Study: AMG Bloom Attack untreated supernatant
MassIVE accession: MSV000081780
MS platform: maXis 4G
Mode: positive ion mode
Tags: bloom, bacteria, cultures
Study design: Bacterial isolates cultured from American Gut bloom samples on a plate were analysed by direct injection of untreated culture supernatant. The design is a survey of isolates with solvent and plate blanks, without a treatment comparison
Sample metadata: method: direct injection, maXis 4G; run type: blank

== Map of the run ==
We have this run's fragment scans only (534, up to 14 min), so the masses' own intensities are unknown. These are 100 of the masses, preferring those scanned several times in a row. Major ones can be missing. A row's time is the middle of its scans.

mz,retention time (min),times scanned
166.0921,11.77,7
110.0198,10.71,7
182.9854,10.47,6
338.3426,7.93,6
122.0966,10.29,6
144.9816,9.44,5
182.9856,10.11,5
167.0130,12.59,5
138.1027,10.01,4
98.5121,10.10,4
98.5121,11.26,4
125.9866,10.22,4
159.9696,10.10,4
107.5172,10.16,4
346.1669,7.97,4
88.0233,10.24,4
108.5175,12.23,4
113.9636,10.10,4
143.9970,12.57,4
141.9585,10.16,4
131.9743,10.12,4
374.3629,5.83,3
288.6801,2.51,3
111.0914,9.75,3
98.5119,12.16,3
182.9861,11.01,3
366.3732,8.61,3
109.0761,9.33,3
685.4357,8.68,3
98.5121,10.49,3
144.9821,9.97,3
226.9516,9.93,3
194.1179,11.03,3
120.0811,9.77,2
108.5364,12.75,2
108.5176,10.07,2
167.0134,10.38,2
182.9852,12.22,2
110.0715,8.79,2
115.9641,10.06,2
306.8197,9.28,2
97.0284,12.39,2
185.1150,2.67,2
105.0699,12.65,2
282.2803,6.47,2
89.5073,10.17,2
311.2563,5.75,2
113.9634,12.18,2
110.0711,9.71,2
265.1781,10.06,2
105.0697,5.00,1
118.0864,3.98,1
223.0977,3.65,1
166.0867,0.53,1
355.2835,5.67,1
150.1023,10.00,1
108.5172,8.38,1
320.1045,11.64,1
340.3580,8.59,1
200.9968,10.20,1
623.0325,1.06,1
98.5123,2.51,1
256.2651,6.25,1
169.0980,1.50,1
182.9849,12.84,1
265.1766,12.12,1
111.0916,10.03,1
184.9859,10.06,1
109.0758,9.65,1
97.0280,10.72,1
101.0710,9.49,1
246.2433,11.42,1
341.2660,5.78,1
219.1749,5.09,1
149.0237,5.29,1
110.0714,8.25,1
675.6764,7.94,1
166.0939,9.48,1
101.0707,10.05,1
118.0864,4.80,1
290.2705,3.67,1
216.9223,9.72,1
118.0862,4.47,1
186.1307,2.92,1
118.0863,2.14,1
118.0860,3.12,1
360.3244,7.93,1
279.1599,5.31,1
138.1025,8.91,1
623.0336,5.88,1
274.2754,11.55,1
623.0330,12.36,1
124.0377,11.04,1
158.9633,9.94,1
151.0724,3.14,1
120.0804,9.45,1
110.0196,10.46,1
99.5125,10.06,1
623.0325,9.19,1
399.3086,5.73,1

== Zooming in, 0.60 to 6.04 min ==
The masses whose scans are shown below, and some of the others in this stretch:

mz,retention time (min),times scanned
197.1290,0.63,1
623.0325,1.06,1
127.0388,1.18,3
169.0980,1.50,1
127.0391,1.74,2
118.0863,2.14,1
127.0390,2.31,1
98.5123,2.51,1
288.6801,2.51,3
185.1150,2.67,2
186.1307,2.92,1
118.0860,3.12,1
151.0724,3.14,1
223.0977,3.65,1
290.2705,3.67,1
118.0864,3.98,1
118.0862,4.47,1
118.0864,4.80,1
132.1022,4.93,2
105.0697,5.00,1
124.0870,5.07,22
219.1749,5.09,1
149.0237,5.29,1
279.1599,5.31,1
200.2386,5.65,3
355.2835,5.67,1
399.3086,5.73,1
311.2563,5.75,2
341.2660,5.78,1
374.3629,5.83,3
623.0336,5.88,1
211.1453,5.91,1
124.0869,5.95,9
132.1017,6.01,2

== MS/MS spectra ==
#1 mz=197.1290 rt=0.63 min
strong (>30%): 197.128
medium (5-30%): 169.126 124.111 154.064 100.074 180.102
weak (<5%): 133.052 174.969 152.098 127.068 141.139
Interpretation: Precursor loses NH3 to 180.102. Assigned ions: 180.102 C10H14NO2+, 141.139 C8H17N2+. Best ion formula, uncertain: C10H17N2O2+.

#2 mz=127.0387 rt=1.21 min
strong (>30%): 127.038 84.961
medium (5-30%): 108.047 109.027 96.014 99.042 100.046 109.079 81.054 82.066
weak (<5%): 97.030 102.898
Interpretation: Precursor loses H2O to 109.027. Best ion formula, uncertain: C6H7O3+. This scan alone may not settle the call.

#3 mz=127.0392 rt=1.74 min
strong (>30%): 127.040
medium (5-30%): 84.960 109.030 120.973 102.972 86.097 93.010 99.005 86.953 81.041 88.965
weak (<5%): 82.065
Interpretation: Unknown.

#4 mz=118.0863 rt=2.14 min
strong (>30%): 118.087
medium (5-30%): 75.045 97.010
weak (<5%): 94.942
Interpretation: Ion formula C5H12NO2+; adduct and structure open.

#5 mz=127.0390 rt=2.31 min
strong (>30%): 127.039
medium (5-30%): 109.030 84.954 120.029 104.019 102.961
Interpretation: Best ion formula, uncertain: C6H7O3+.

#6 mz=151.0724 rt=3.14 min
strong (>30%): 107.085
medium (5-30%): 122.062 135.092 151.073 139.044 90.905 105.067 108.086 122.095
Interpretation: Not annotated.

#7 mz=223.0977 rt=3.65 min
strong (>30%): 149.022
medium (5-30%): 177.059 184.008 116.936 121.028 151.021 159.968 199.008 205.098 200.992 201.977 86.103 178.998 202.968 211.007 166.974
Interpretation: Best ion formula, uncertain: C12H15O4+. Much of the strong signal is not assigned to this ion.

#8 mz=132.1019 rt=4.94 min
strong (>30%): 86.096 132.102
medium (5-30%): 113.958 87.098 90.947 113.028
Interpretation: Precursor loses CH2O2 to 86.096. Likely formula C6H13NO2 ([M+H]+, ion C6H14NO2+). Class: Carboxylic acids and derivatives.
Ranked candidates for C6H13NO2 [M+H]+: 26% Leucine, CC(C)CC(N)C(=O)O; 74% something else

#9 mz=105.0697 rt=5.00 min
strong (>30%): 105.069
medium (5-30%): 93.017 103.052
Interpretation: Best ion formula, uncertain: C8H9+. This scan alone may not settle the call.

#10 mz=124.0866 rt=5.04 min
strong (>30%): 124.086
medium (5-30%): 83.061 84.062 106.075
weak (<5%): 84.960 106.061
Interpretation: Best ion formula, uncertain: C6H10N3+. This scan alone may not settle the call.

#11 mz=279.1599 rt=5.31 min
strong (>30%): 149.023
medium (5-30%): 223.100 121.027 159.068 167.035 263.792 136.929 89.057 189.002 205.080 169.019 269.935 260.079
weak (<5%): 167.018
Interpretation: Assigned product ions: 167.035 C8H7O4+, 149.023 C8H5O3+. Likely formula C16H22O4 ([M+H]+, ion C16H23O4+). Class: Benzene and substituted derivatives.
Ranked candidates for C16H22O4 [M+H]+: 10% Diisobutyl phthalate, CC(C)COC(=O)c1ccccc1C(=O)OCC(C)C; 5% Dibutyl terephthalate, CCCCOC(=O)c1ccc(C(=O)OCCCC)cc1; 3% Butyl isobutyl phthalate, CCCCOC(=O)c1ccccc1C(=O)OCC(C)C; 82% something else

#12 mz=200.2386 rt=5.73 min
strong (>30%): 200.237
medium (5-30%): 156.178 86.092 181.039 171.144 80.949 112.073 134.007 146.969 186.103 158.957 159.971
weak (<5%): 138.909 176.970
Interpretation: Best ion formula, uncertain: C13H30N+. This scan alone may not settle the call.

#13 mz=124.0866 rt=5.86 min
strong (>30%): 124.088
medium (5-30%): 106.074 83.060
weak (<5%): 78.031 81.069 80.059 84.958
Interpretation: Ion formula C6H10N3+; adduct and structure open. This scan alone may not settle the call.

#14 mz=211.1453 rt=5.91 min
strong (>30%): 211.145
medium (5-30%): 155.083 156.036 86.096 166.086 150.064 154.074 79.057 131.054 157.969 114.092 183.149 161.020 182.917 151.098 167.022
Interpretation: Precursor loses CO to 183.149, C2H7N to 166.086, C4H8 to 155.083. Peaks explained: 183.149 C10H19N2O+, 166.086 C9H12NO2+, 114.092 C6H12NO+, 86.096 C5H12N+. Likely formula C11H18N2O2 ([M+H]+, ion C11H19N2O2+).

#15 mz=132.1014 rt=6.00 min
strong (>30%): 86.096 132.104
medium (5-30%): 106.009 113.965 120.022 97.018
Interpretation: Precursor loses CH2O2 to 86.096. Best ion formula, uncertain: C6H14NO2+.

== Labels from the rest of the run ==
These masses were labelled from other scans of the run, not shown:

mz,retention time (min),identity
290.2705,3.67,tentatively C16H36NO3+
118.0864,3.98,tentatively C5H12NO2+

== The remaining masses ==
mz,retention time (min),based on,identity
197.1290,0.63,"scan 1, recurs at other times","tentatively C10H17N2O2+ (perhaps background, or a peak's tail)"
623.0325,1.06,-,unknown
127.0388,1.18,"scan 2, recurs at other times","tentatively C6H7O3+ (perhaps background, or a peak's tail)"
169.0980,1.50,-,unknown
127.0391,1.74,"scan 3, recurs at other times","unknown (perhaps background, or a peak's tail)"
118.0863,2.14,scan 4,probably C5H12NO2+
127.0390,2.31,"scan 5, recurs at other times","tentatively C6H7O3+ (perhaps background, or a peak's tail)"
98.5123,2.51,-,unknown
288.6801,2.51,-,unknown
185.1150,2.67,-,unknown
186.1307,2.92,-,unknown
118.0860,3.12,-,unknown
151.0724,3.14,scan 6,unknown
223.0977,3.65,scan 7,tentatively C12H15O4+ (the spectrum may be mixed)
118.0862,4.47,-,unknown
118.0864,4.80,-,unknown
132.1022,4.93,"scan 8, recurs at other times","probably C6H13NO2 [M+H]+ (perhaps background, or a peak's tail)"
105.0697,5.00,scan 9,tentatively C8H9+
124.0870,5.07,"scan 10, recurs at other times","tentatively C6H10N3+ (perhaps background, or a peak's tail)"
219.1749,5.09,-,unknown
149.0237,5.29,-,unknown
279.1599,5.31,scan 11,probably C16H22O4 [M+H]+
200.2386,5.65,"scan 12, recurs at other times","tentatively C13H30N+ (perhaps background, or a peak's tail)"
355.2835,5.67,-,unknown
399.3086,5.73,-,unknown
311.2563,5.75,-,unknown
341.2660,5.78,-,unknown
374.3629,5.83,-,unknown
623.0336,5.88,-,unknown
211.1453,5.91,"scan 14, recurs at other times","probably C11H18N2O2 [M+H]+ (perhaps background, or a peak's tail)"
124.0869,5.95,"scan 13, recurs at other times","probably C6H10N3+ (perhaps background, or a peak's tail)"
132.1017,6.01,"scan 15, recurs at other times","tentatively C6H14NO2+ (perhaps background, or a peak's tail)"